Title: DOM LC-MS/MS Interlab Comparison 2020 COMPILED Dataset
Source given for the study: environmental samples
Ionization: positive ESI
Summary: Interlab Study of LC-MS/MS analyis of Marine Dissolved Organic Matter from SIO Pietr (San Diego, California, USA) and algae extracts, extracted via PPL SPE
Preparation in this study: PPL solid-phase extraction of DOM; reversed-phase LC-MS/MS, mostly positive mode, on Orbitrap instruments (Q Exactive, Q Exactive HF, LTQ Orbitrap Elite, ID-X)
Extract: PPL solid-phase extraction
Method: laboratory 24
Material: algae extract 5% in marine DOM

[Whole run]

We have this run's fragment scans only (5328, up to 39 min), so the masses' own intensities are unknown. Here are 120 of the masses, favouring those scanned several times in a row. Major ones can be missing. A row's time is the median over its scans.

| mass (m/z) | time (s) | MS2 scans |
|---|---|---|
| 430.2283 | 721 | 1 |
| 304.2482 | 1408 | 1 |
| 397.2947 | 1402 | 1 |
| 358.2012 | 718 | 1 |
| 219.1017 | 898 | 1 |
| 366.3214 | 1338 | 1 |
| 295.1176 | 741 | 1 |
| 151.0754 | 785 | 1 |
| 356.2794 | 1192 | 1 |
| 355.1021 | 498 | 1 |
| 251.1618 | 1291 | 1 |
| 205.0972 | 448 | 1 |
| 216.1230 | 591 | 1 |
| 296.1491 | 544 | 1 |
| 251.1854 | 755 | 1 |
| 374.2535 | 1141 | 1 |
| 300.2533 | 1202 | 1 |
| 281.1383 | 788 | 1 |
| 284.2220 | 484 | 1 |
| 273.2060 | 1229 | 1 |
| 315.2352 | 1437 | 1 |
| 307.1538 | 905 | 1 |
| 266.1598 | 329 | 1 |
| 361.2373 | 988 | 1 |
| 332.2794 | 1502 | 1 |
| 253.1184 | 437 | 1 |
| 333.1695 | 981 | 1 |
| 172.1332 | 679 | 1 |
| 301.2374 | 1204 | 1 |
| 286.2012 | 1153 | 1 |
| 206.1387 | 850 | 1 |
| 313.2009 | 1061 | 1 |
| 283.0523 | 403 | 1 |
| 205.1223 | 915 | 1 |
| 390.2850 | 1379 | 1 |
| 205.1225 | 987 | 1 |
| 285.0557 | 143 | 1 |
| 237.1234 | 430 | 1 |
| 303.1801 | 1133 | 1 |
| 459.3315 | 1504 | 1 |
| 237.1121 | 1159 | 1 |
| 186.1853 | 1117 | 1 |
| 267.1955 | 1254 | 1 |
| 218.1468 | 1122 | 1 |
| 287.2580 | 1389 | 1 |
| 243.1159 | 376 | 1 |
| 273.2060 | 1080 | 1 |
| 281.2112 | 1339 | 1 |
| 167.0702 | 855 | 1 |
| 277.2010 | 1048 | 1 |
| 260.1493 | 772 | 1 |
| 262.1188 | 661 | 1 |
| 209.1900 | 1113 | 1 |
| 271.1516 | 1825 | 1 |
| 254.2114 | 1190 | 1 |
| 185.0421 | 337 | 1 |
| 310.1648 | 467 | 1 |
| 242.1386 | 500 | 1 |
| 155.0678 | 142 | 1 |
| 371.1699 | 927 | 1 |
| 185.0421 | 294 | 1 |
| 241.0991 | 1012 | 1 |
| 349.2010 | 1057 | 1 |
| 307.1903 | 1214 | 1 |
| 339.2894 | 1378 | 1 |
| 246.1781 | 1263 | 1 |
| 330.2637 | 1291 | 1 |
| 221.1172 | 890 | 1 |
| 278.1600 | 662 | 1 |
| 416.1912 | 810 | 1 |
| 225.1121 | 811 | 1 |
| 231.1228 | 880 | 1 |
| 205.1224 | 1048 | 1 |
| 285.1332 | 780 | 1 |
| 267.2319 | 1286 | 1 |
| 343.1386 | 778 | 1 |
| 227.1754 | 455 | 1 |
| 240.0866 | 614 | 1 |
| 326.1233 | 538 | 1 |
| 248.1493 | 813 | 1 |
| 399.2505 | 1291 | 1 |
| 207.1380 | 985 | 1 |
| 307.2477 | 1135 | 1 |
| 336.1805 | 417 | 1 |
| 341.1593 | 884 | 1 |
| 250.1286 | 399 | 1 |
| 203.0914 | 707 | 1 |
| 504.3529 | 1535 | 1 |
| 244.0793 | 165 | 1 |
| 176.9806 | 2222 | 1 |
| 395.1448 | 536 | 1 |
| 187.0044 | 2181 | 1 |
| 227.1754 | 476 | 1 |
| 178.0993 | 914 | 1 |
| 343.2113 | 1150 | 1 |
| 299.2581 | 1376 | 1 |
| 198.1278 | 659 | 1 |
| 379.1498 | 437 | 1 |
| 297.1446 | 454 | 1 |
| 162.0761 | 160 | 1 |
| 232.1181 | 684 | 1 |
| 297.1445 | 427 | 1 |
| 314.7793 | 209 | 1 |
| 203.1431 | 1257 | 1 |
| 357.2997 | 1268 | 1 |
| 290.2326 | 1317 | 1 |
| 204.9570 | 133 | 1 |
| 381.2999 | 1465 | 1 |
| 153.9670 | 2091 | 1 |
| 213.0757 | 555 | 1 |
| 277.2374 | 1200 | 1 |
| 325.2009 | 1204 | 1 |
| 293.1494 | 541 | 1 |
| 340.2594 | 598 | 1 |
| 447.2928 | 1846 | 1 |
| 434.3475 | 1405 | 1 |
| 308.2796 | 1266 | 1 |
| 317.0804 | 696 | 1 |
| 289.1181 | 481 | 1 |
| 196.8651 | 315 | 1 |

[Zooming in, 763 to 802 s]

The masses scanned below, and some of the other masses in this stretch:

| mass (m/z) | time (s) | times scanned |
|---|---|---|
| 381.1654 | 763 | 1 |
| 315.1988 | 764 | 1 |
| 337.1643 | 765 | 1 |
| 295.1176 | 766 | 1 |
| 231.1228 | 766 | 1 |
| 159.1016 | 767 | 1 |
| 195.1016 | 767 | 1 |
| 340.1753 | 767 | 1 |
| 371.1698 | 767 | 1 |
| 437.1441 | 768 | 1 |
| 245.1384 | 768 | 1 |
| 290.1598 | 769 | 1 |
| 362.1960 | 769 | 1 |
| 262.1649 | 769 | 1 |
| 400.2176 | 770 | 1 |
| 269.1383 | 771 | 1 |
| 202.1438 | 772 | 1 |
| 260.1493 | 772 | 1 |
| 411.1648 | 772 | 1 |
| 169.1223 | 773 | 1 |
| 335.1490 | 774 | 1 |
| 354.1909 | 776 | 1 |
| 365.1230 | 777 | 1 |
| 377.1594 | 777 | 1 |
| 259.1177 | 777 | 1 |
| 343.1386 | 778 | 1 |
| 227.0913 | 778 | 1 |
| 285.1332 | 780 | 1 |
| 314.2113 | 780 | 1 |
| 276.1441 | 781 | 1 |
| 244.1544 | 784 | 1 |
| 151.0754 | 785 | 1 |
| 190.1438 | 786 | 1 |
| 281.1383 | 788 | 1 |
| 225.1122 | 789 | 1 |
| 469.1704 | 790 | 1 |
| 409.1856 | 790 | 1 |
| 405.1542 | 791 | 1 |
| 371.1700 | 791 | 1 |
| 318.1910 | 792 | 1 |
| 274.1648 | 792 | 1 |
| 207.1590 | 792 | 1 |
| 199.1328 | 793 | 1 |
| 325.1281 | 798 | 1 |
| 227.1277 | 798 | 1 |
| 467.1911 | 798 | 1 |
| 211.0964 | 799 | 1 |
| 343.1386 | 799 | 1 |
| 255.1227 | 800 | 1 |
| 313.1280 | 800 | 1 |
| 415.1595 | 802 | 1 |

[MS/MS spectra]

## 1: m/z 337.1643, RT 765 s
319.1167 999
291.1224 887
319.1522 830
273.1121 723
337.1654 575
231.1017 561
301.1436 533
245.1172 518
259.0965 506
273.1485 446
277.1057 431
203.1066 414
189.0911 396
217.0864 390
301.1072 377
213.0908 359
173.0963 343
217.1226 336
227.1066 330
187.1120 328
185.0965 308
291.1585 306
Likely formula C18H24O6 ([M+H]+, ion C18H25O6+).
Peak formulas, by exact mass:
  173.0963 C12H13O+
  185.0965 C13H13O+
  187.1120 C13H15O+
  189.0911 C12H13O2+
  203.1066 C13H15O2+
  217.0864 C13H13O3+
  217.1226 C14H17O2+
  227.1066 C15H15O2+
  231.1017 C14H15O3+
  245.1172 C15H17O3+ loss of C3H8O3
  259.0965 C15H15O4+
  273.1121 C16H17O4+
  273.1485 C17H21O3+ loss of CH2O2 + H2O
  291.1224 C16H19O5+ loss of C2H6O
  291.1585 C17H23O4+ loss of CH2O2
  301.1436 C18H21O4+ loss of 2 H2O
  337.1654 precursor

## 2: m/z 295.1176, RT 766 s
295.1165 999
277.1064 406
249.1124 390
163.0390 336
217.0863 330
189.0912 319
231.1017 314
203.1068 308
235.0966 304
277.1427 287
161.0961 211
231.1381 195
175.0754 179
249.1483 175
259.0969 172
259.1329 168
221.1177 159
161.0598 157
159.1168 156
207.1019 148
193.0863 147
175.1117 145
Likely formula C15H18O6 ([M+H]+, ion C15H19O6+).
Peak formulas, by exact mass:
  159.1168 C12H15+
  161.0598 C10H9O2+
  161.0961 C11H13O+
  163.0390 C9H7O3+
  175.0754 C11H11O2+
  175.1117 C12H15O+
  189.0912 C12H13O2+
  193.0863 C11H13O3+
  203.1068 C13H15O2+ loss of C2H4O4
  207.1019 C12H15O3+ loss of C3H4O3
  217.0863 C13H13O3+ loss of C2H6O3
  221.1177 C13H17O3+ loss of C2H2O3
  231.1017 C14H15O3+ loss of CH2O2 + H2O
  235.0966 C13H15O4+ loss of C2H4O2
  249.1124 C14H17O4+ loss of CH2O2
  259.0969 C15H15O4+ loss of 2 H2O
  277.1064 C15H17O5+ loss of H2O
  295.1165 precursor

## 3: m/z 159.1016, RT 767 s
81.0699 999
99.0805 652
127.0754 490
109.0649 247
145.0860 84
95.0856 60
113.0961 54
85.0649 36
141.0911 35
Likely formula C8H14O3 ([M+H]+, ion C8H15O3+).
Peak formulas, by exact mass:
  81.0699 C6H9+ loss of C2H6O3
  95.0856 C7H11+ loss of CH2O2 + H2O
  99.0805 C6H11O+ loss of C2H4O2
  109.0649 C7H9O+
  113.0961 C7H13O+ loss of CH2O2
  127.0754 C7H11O2+ loss of CH4O
  145.0860 C7H13O3+ loss of CH2

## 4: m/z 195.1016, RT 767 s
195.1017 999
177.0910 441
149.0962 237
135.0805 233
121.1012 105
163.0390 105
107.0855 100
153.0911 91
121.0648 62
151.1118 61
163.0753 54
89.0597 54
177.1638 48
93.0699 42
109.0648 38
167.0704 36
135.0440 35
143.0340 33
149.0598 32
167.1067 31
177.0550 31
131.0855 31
The ion is C11H15O3+.
Peak formulas, by exact mass:
  93.0699 C7H9+
  107.0855 C8H11+ loss of C3H4O3
  109.0648 C7H9O+ loss of C4H6O2
  121.0648 C8H9O+ loss of C3H6O2
  121.1012 C9H13+ loss of C2H2O3
  131.0855 C10H11+ loss of CH2O2 + H2O
  135.0440 C8H7O2+ loss of C3H8O
  135.0805 C9H11O+ loss of C2H4O2
  149.0598 C9H9O2+ loss of C2H6O
  149.0962 C10H13O+ loss of CH2O2
  151.1118 C10H15O+ loss of CO2
  153.0911 C9H13O2+ loss of C2H2O
  163.0753 C10H11O2+ loss of CH4O
  167.0704 C9H11O3+ loss of C2H4
  167.1067 C10H15O2+ loss of CO
  177.0910 C11H13O2+ loss of H2O
  195.1017 precursor

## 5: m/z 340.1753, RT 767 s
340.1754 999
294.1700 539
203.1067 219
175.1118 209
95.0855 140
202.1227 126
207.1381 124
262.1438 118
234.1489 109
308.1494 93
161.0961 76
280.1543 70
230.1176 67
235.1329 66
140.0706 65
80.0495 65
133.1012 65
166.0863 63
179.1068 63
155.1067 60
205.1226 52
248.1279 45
Likely formula C17H25NO6 ([M+H]+, ion C17H26NO6+). Class: Carboxylic acids and derivatives.
Peak formulas, by exact mass:
  80.0495 C5H6N+
  95.0855 C7H11+
  133.1012 C10H13+
  140.0706 C7H10NO2+
  155.1067 C9H15O2+
  161.0961 C11H13O+
  166.0863 C9H12NO2+
  175.1118 C12H15O+
  179.1068 C11H15O2+
  202.1227 C13H16NO+
  203.1067 C13H15O2+
  205.1226 C13H17O2+
  207.1381 C13H19O2+
  230.1176 C14H16NO2+
  234.1489 C14H20NO2+
  235.1329 C14H19O3+
  248.1279 C14H18NO3+ loss of C3H8O3
  262.1438 C15H20NO3+ loss of C2H6O3
  280.1543 C15H22NO4+ loss of C2H4O2
  294.1700 C16H24NO4+ loss of CH2O2
  308.1494 C16H22NO5+ loss of CH4O
  340.1754 precursor

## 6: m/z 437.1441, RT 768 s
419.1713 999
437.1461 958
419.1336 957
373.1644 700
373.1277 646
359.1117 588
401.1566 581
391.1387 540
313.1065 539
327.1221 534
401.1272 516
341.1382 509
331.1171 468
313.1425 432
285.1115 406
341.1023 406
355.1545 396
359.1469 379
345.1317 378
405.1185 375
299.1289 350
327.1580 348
Likely formula C21H24O10 ([M+H]+, ion C21H25O10+).
Peak formulas, by exact mass:
  285.1115 C17H17O4+
  299.1289 C18H19O4+
  313.1065 C18H17O5+
  327.1221 C19H19O5+
  331.1171 C18H19O6+
  341.1023 C19H17O6+
  341.1382 C20H21O5+ loss of CH4O5
  373.1277 C20H21O7+ loss of CH2O2 + H2O
  391.1387 C20H23O8+ loss of CH2O2
  405.1185 C20H21O9+ loss of CH4O
  419.1336 C21H23O9+ loss of H2O
  437.1461 precursor

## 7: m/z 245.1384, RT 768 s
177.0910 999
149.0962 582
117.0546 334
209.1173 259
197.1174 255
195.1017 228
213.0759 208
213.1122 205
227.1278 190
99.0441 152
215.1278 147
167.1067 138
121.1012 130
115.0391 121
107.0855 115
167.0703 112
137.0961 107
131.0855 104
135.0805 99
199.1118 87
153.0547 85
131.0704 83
Likely formula C12H20O5 ([M+H]+, ion C12H21O5+).
Peak formulas, by exact mass:
  99.0441 C5H7O2+
  107.0855 C8H11+
  115.0391 C5H7O3+
  117.0546 C5H9O3+
  121.1012 C9H13+
  131.0704 C6H11O3+
  131.0855 C10H11+
  135.0805 C9H11O+
  137.0961 C9H13O+
  149.0962 C10H13O+
  167.0703 C9H11O3+
  167.1067 C10H15O2+ loss of C2H6O3
  177.0910 C11H13O2+
  195.1017 C11H15O3+
  197.1174 C11H17O3+ loss of CH4O2
  209.1173 C12H17O3+ loss of 2 H2O
  213.1122 C11H17O4+ loss of CH4O
  215.1278 C11H19O4+ loss of CH2O
  227.1278 C12H19O4+ loss of H2O

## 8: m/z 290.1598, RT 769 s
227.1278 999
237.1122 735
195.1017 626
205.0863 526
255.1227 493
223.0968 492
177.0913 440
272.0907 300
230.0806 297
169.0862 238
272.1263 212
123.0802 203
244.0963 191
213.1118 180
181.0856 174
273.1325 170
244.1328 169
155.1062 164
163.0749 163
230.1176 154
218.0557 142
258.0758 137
Likely formula C13H20O6 ([M+NH4]+, ion C13H24NO6+).
Peak formulas, by exact mass:
  123.0802 C8H11O+
  155.1062 C9H15O2+
  163.0749 C10H11O2+
  169.0862 C9H13O3+
  177.0913 C11H13O2+
  181.0856 C10H13O3+
  195.1017 C11H15O3+
  205.0863 C12H13O3+
  213.1118 C11H17O4+ loss of C2H7NO2
  223.0968 C12H15O4+
  227.1278 C12H19O4+ loss of CH5NO2
  237.1122 C13H17O4+ loss of 2 H2O + NH3
  255.1227 C13H19O5+ loss of H2O + NH3
  272.1263 C13H20O6+•
  273.1325 C13H21O6+ loss of NH3

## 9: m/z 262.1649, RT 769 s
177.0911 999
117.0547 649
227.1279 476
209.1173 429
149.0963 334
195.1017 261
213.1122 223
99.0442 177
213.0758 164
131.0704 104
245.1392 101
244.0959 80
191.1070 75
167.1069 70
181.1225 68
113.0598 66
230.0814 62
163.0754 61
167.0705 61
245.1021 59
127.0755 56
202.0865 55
Likely formula C12H20O5 ([M+NH4]+, ion C12H24NO5+).
Peak formulas, by exact mass:
  99.0442 C5H7O2+
  113.0598 C6H9O2+
  117.0547 C5H9O3+
  127.0755 C7H11O2+
  131.0704 C6H11O3+
  149.0963 C10H13O+
  163.0754 C10H11O2+
  167.0705 C9H11O3+
  167.1069 C10H15O2+
  177.0911 C11H13O2+
  181.1225 C11H17O2+
  191.1070 C12H15O2+
  195.1017 C11H15O3+
  209.1173 C12H17O3+ loss of 2 H2O + NH3
  213.1122 C11H17O4+
  227.1279 C12H19O4+ loss of H2O + NH3
  245.1392 C12H21O5+ loss of NH3

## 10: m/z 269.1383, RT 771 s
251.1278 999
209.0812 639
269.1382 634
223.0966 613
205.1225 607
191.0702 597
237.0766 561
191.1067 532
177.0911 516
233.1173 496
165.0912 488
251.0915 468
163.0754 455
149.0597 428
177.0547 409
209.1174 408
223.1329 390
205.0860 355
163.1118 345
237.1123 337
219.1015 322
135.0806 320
The ion is C14H21O5+.
Peak formulas, by exact mass:
  135.0806 C9H11O+
  149.0597 C9H9O2+
  163.0754 C10H11O2+
  163.1118 C11H15O+
  165.0912 C10H13O2+
  177.0911 C11H13O2+ loss of C3H8O3
  191.0702 C11H11O3+
  191.1067 C12H15O2+ loss of C2H6O3
  205.0860 C12H13O3+
  205.1225 C13H17O2+ loss of CH2O2 + H2O
  209.0812 C11H13O4+ loss of C3H8O
  209.1174 C12H17O3+ loss of C2H4O2
  219.1015 C13H15O3+
  223.0966 C12H15O4+ loss of C2H6O
  223.1329 C13H19O3+ loss of CH2O2
  233.1173 C14H17O3+ loss of 2 H2O
  237.1123 C13H17O4+ loss of CH4O
  251.1278 C14H19O4+ loss of H2O
  269.1382 precursor

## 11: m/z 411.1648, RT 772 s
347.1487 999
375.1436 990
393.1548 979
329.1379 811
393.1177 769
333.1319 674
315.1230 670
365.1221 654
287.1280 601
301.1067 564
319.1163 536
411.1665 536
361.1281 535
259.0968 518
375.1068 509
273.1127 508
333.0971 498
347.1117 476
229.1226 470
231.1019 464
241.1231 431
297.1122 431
Likely formula C20H26O9 ([M+H]+, ion C20H27O9+).
Peak formulas, by exact mass:
  229.1226 C15H17O2+
  231.1019 C14H15O3+
  241.1231 C16H17O2+
  259.0968 C15H15O4+
  273.1127 C16H17O4+
  287.1280 C17H19O4+
  297.1122 C18H17O4+
  301.1067 C17H17O5+
  315.1230 C18H19O5+
  329.1379 C19H21O5+
  333.0971 C17H17O7+
  347.1487 C19H23O6+ loss of CH2O2 + H2O
  361.1281 C19H21O7+
  375.1436 C20H23O7+ loss of 2 H2O
  393.1548 C20H25O8+ loss of H2O
  411.1665 precursor

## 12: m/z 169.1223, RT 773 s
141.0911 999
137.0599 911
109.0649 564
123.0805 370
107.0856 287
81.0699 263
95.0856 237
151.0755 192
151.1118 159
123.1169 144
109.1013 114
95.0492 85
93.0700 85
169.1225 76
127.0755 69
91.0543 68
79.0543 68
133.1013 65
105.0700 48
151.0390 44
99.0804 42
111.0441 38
Likely formula C10H16O2 ([M+H]+, ion C10H17O2+).
Peak formulas, by exact mass:
  79.0543 C6H7+ loss of C4H10O2
  81.0699 C6H9+ loss of C4H8O2
  91.0543 C7H7+
  93.0700 C7H9+ loss of C3H8O2
  95.0492 C6H7O+ loss of C4H10O
  95.0856 C7H11+ loss of C3H6O2
  99.0804 C6H11O+ loss of C4H6O
  105.0700 C8H9+
  107.0856 C8H11+ loss of C2H6O2
  109.0649 C7H9O+ loss of C3H8O
  109.1013 C8H13+ loss of C2H4O2
  123.0805 C8H11O+ loss of C2H6O
  123.1169 C9H15+ loss of CH2O2
  127.0755 C7H11O2+ loss of C3H6
  133.1013 C10H13+ loss of 2 H2O
  141.0911 C8H13O2+ loss of C2H4
  151.1118 C10H15O+ loss of H2O
  169.1225 precursor
Candidates for C10H16O2 [M+H]+, with the chance of each:
  6% diosphenol, CC1=C(O)C(=O)C(C(C)C)CC1
  5% Geranic acid, CC(C)=CCCC(C)=CC(=O)O
  4% Massoia lactone, CCCCCC1CC=CC(=O)O1
  85% other

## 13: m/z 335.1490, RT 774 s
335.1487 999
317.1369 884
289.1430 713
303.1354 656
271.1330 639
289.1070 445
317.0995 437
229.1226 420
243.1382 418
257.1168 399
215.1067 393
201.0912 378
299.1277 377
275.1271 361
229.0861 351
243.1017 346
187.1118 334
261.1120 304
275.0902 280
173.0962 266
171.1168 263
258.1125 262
The ion is C18H23O6+. May be an in-source fragment.
Peak formulas, by exact mass:
  171.1168 C13H15+
  173.0962 C12H13O+
  187.1118 C13H15O+
  201.0912 C13H13O2+
  215.1067 C14H15O2+
  229.0861 C14H13O3+
  229.1226 C15H17O2+
  243.1017 C15H15O3+ loss of C3H8O3
  243.1382 C16H19O2+ loss of C2H4O4
  257.1168 C16H17O3+ loss of C2H6O3
  261.1120 C15H17O4+ loss of C3H6O2
  271.1330 C17H19O3+ loss of CH2O2 + H2O
  275.1271 C16H19O4+ loss of C2H4O2
  289.1070 C16H17O5+ loss of C2H6O
  289.1430 C17H21O4+ loss of CH2O2
  299.1277 C18H19O4+ loss of 2 H2O
  335.1487 precursor

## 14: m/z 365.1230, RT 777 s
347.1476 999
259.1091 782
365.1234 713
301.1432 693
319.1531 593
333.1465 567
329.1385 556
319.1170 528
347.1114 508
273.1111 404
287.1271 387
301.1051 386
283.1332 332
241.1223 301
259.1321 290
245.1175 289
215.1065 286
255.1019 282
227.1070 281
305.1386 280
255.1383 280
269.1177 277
Tentative composition C18H21O8+. A better scan would help confirm this.
Peak formulas, by exact mass:
  215.1065 C14H15O2+
  227.1070 C15H15O2+
  241.1223 C16H17O2+
  245.1175 C15H17O3+
  255.1019 C16H15O3+
  259.1321 C16H19O3+
  269.1177 C17H17O3+ loss of CH4O5
  287.1271 C17H19O4+ loss of CH2O4
  319.1170 C17H19O6+ loss of CH2O2
  365.1234 precursor

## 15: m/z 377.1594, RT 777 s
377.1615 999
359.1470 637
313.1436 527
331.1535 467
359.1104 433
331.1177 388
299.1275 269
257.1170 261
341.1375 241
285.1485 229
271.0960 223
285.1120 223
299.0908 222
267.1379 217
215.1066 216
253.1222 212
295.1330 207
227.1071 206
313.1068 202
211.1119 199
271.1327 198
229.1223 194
Likely formula C20H24O7 ([M+H]+, ion C20H25O7+).
Peak formulas, by exact mass:
  211.1119 C15H15O+
  215.1066 C14H15O2+
  227.1071 C15H15O2+
  229.1223 C15H17O2+
  253.1222 C17H17O2+
  257.1170 C16H17O3+
  267.1379 C18H19O2+
  271.0960 C16H15O4+
  271.1327 C17H19O3+
  285.1120 C17H17O4+ loss of C3H8O3
  285.1485 C18H21O3+ loss of C2H4O4
  295.1330 C19H19O3+
  299.0908 C17H15O5+
  299.1275 C18H19O4+ loss of C2H6O3
  313.1068 C18H17O5+
  313.1436 C19H21O4+ loss of CH2O2 + H2O
  331.1177 C18H19O6+ loss of C2H6O
  331.1535 C19H23O5+ loss of CH2O2
  377.1615 precursor
Candidates for C20H24O7 [M+H]+, with the chance of each:
  6% Ailanthone, C=C1C(O)C2(O)OCC34C(CC5C(C)=CC(=O)C(O)C5(C)C23)OC(=O)CC14
  5% CC1C(=O)OC2CC34C5CC(C(C)(C)C)C36CC(=O)OC6OC4(C(=O)O5)C21
  5% Shinjudilactone, CC1=CC(=O)C(O)C2(C)C1CC1OC(=O)CC3C(C)C4(O)C(=O)OCC13C42
  84% other

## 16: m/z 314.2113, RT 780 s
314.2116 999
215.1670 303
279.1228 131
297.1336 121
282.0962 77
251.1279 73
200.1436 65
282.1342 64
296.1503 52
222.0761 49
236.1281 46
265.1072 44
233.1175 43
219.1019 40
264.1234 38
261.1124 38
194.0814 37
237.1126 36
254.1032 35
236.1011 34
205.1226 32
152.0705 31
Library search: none. No confident formula. By mass alone: 152.0705 C8H10NO2+.

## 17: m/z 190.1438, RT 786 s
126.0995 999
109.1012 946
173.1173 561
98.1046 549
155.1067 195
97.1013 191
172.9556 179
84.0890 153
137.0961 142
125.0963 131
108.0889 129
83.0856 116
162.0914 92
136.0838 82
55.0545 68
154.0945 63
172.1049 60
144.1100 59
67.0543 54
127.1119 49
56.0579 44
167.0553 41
Likely formula C9H16O3 ([M+NH4]+, ion C9H20NO3+).
Peak formulas, by exact mass:
  55.0545 C4H7+
  67.0543 C5H7+
  83.0856 C6H11+
  97.1013 C7H13+ loss of C2H7NO3
  109.1012 C8H13+
  125.0963 C8H13O+
  127.1119 C8H15O+ loss of CH5NO2
  137.0961 C9H13O+ loss of 2 H2O + NH3
  155.1067 C9H15O2+ loss of H2O + NH3
  173.1173 C9H17O3+ loss of NH3

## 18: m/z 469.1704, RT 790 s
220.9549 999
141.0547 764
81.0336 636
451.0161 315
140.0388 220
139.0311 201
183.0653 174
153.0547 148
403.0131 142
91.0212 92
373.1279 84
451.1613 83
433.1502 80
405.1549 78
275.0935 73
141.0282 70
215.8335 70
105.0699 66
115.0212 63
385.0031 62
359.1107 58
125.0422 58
Tentative composition C22H29O11+.

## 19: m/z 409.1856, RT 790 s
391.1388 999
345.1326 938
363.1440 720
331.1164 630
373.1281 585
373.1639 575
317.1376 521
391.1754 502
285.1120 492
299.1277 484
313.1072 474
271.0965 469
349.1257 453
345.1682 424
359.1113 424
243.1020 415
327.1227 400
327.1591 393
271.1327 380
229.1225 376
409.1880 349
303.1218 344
Likely formula C21H28O8 ([M+H]+, ion C21H29O8+).
Peak formulas, by exact mass:
  229.1225 C15H17O2+
  243.1020 C15H15O3+
  271.1327 C17H19O3+
  299.1277 C18H19O4+
  313.1072 C18H17O5+
  327.1227 C19H19O5+
  327.1591 C20H23O4+
  345.1326 C19H21O6+
  363.1440 C19H23O7+ loss of C2H6O
  373.1639 C21H25O6+ loss of 2 H2O
  391.1754 C21H27O7+ loss of H2O
  409.1880 precursor

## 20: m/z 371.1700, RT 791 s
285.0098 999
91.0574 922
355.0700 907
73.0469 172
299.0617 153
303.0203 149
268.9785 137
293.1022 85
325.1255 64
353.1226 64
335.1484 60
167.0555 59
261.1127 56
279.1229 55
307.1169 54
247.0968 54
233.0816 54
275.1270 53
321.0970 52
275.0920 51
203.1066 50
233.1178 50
Reads as siloxane background ion.

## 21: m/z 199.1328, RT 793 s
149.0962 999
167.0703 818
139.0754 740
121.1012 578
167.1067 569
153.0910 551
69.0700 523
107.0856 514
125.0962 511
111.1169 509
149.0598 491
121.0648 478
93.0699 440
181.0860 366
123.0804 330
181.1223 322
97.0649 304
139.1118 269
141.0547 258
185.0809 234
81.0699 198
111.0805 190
Likely formula C11H18O3 ([M+H]+, ion C11H19O3+).
Peak formulas, by exact mass:
  69.0700 C5H9+
  81.0699 C6H9+
  93.0699 C7H9+
  97.0649 C6H9O+
  107.0856 C8H11+ loss of C3H8O3
  111.0805 C7H11O+ loss of C4H8O2
  111.1169 C8H15+ loss of C3H4O3
  121.0648 C8H9O+
  121.1012 C9H13+ loss of C2H6O3
  123.0804 C8H11O+ loss of C3H8O2
  125.0962 C8H13O+ loss of C3H6O2
  139.0754 C8H11O2+ loss of C3H8O
  139.1118 C9H15O+ loss of C2H4O2
  141.0547 C7H9O3+ loss of C4H10
  149.0962 C10H13O+
  153.0910 C9H13O2+ loss of C2H6O
  167.1067 C10H15O2+ loss of CH4O
  181.1223 C11H17O2+ loss of H2O

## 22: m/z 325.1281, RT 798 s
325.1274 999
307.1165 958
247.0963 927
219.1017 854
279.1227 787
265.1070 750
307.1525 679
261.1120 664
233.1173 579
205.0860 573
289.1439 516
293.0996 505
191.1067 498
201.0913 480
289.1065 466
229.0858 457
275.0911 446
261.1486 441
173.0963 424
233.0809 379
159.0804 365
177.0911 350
Likely formula C16H20O7 ([M+H]+, ion C16H21O7+).
Peak formulas, by exact mass:
  159.0804 C11H11O+
  173.0963 C12H13O+
  177.0911 C11H13O2+
  191.1067 C12H15O2+
  201.0913 C13H13O2+
  205.0860 C12H13O3+
  219.1017 C13H15O3+
  229.0858 C14H13O3+
  233.0809 C13H13O4+ loss of C3H8O3
  233.1173 C14H17O3+ loss of C2H4O4
  247.0963 C14H15O4+ loss of C2H6O3
  261.1120 C15H17O4+ loss of CH2O2 + H2O
  265.1070 C14H17O5+ loss of C2H4O2
  275.0911 C15H15O5+
  279.1227 C15H19O5+ loss of CH2O2
  289.1065 C16H17O5+ loss of 2 H2O
  325.1274 precursor

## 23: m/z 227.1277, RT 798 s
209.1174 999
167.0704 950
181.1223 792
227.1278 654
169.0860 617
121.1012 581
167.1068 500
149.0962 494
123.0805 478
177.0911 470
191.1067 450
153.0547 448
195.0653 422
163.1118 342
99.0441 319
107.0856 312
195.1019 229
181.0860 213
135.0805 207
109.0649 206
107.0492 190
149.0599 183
Likely formula C12H18O4 ([M+H]+, ion C12H19O4+).
Peak formulas, by exact mass:
  99.0441 C5H7O2+
  107.0492 C7H7O+
  107.0856 C8H11+
  109.0649 C7H9O+
  121.1012 C9H13+
  123.0805 C8H11O+
  135.0805 C9H11O+ loss of C3H8O3
  149.0599 C9H9O2+
  149.0962 C10H13O+ loss of C2H6O3
  153.0547 C8H9O3+ loss of C4H10O
  163.1118 C11H15O+ loss of CH2O2 + H2O
  167.0704 C9H11O3+ loss of C3H8O
  167.1068 C10H15O2+ loss of C2H4O2
  169.0860 C9H13O3+ loss of C3H6O
  177.0911 C11H13O2+
  181.0860 C10H13O3+ loss of C2H6O
  181.1223 C11H17O2+ loss of CH2O2
  191.1067 C12H15O2+ loss of 2 H2O
  195.1019 C11H15O3+ loss of CH4O
  209.1174 C12H17O3+ loss of H2O
  227.1278 precursor

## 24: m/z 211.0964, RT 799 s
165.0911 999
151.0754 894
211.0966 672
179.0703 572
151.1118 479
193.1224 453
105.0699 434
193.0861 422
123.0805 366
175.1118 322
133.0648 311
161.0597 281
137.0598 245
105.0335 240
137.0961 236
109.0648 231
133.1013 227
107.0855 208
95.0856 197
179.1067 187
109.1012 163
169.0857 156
The ion is C11H15O4+.
Peak formulas, by exact mass:
  95.0856 C7H11+
  105.0335 C7H5O+
  105.0699 C8H9+
  107.0855 C8H11+
  109.0648 C7H9O+
  109.1012 C8H13+
  123.0805 C8H11O+ loss of C3H4O3
  133.0648 C9H9O+ loss of C2H6O3
  133.1013 C10H13+ loss of CH2O4
  137.0598 C8H9O2+ loss of C3H6O2
  137.0961 C9H13O+ loss of C2H2O3
  151.0754 C9H11O2+ loss of C2H4O2
  161.0597 C10H9O2+
  165.0911 C10H13O2+ loss of CH2O2
  169.0857 C9H13O3+ loss of C2H2O
  179.0703 C10H11O3+ loss of CH4O
  193.0861 C11H13O3+ loss of H2O
  211.0966 precursor

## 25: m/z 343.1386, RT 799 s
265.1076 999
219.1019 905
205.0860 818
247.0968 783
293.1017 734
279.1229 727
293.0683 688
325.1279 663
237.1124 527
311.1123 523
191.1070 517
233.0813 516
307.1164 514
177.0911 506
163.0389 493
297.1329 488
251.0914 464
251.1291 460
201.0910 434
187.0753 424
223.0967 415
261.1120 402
Likely formula C16H22O8 ([M+H]+, ion C16H23O8+).
Peak formulas, by exact mass:
  163.0389 C9H7O3+
  177.0911 C11H13O2+
  187.0753 C12H11O2+
  191.1070 C12H15O2+
  201.0910 C13H13O2+
  205.0860 C12H13O3+
  219.1019 C13H15O3+
  223.0967 C12H15O4+
  233.0813 C13H13O4+
  237.1124 C13H17O4+
  247.0968 C14H15O4+
  251.0914 C13H15O5+ loss of C3H8O3
  261.1120 C15H17O4+
  265.1076 C14H17O5+ loss of C2H6O3
  279.1229 C15H19O5+ loss of CH2O2 + H2O
  293.1017 C15H17O6+
  297.1329 C15H21O6+ loss of CH2O2
  311.1123 C15H19O7+ loss of CH4O
  325.1279 C16H21O7+ loss of H2O

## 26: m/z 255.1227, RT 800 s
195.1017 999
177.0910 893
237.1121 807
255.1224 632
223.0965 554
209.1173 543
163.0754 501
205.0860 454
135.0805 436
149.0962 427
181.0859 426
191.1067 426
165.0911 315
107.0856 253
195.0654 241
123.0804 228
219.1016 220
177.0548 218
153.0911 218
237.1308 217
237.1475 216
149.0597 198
Likely formula C13H18O5 ([M+H]+, ion C13H19O5+).
Peak formulas, by exact mass:
  107.0856 C8H11+
  123.0804 C8H11O+
  135.0805 C9H11O+
  149.0597 C9H9O2+
  149.0962 C10H13O+
  153.0911 C9H13O2+
  163.0754 C10H11O2+ loss of C3H8O3
  165.0911 C10H13O2+ loss of C3H6O3
  177.0548 C10H9O3+
  177.0910 C11H13O2+ loss of C2H6O3
  181.0859 C10H13O3+ loss of C3H6O2
  191.1067 C12H15O2+ loss of CH2O2 + H2O
  195.0654 C10H11O4+ loss of C3H8O
  195.1017 C11H15O3+ loss of C2H4O2
  205.0860 C12H13O3+
  209.1173 C12H17O3+ loss of CH2O2
  219.1016 C13H15O3+ loss of 2 H2O
  223.0965 C12H15O4+ loss of CH4O
  237.1121 C13H17O4+ loss of H2O
  255.1224 precursor

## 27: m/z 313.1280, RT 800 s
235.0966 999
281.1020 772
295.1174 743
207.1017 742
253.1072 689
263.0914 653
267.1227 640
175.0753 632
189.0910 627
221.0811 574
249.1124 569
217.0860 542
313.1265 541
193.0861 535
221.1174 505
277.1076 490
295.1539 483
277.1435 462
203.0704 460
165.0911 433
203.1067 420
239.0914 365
Likely formula C15H20O7 ([M+H]+, ion C15H21O7+).
Peak formulas, by exact mass:
  165.0911 C10H13O2+
  175.0753 C11H11O2+
  189.0910 C12H13O2+
  193.0861 C11H13O3+
  203.0704 C12H11O3+
  203.1067 C13H15O2+
  207.1017 C12H15O3+
  217.0860 C13H13O3+
  221.0811 C12H13O4+ loss of C3H8O3
  221.1174 C13H17O3+ loss of C2H4O4
  235.0966 C13H15O4+ loss of C2H6O3
  239.0914 C12H15O5+ loss of C3H6O2
  249.1124 C14H17O4+ loss of CH2O2 + H2O
  253.1072 C13H17O5+ loss of C2H4O2
  263.0914 C14H15O5+
  267.1227 C14H19O5+ loss of CH2O2
  277.1076 C15H17O5+ loss of 2 H2O
  281.1020 C14H17O6+ loss of CH4O
  295.1174 C15H19O6+ loss of H2O
  313.1265 precursor

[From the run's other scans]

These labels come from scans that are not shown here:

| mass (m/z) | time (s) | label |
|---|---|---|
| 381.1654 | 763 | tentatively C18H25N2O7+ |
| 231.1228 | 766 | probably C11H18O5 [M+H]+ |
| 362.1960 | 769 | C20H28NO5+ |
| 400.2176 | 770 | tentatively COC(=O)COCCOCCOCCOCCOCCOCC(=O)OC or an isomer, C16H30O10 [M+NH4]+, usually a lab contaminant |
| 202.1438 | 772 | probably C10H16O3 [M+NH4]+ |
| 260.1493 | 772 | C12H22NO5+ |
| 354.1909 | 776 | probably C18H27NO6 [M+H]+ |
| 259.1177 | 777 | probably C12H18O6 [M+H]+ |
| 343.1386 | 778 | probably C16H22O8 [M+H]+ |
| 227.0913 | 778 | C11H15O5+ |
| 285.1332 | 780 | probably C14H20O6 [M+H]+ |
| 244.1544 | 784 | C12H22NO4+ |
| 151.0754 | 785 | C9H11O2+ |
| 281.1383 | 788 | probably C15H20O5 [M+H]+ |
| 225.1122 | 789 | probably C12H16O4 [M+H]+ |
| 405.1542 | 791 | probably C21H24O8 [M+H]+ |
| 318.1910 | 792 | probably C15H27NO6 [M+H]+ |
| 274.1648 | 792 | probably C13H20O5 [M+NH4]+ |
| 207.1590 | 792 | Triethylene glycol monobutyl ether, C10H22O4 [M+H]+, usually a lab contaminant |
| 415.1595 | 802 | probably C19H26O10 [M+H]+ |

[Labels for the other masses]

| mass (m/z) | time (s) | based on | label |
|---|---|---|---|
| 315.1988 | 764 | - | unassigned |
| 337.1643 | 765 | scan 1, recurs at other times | probably C18H24O6 [M+H]+ (perhaps background, or a peak's tail) |
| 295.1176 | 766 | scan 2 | probably C15H18O6 [M+H]+ |
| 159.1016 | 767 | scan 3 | probably C8H14O3 [M+H]+ |
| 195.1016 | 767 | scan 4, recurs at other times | C11H15O3+ (perhaps background, or a peak's tail) |
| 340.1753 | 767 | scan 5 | probably C17H25NO6 [M+H]+ |
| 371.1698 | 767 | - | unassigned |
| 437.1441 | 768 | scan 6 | probably C21H24O10 [M+H]+ |
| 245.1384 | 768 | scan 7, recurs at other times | probably C12H20O5 [M+H]+ (perhaps background, or a peak's tail) |
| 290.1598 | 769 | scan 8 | probably C13H20O6 [M+NH4]+ |
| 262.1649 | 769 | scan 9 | probably C12H20O5 [M+NH4]+ |
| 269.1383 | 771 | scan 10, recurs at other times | C14H21O5+ (perhaps background, or a peak's tail) |
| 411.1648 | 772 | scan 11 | probably C20H26O9 [M+H]+ |
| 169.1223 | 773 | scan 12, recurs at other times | probably C10H16O2 [M+H]+ (perhaps background, or a peak's tail) |
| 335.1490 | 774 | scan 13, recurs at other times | C18H23O6+ (perhaps background, or a peak's tail) |
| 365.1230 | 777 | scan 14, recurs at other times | tentatively C18H21O8+ (perhaps background, or a peak's tail) |
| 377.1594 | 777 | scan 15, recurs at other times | probably C20H24O7 [M+H]+ (perhaps background, or a peak's tail) |
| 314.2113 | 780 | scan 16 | unassigned |
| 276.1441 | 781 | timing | probably [M+NH4]+ of the molecule that gives 259.1177 (C12H18O6) |
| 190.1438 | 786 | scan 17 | probably C9H16O3 [M+NH4]+ |
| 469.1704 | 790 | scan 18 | tentatively C22H29O11+ |
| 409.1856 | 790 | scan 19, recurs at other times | probably C21H28O8 [M+H]+ (perhaps background, or a peak's tail) |
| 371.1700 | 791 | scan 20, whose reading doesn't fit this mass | unassigned |
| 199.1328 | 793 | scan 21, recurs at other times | probably C11H18O3 [M+H]+ (perhaps background, or a peak's tail) |
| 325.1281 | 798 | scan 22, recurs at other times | probably C16H20O7 [M+H]+ (perhaps background, or a peak's tail) |
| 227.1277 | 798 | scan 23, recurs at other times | probably C12H18O4 [M+H]+ (perhaps background, or a peak's tail) |
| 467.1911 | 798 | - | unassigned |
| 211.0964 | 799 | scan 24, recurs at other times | C11H15O4+ (perhaps background, or a peak's tail) |
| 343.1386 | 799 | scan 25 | probably C16H22O8 [M+H]+ |
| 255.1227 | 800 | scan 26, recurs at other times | probably C13H18O5 [M+H]+ (perhaps background, or a peak's tail) |
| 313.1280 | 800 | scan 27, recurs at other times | probably C15H20O7 [M+H]+ (perhaps background, or a peak's tail) |

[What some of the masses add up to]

- At 777 s, 2 masses probably come from one molecule, C12H18O6: 259.1177 [M+H]+ and 276.1441 [M+NH4]+.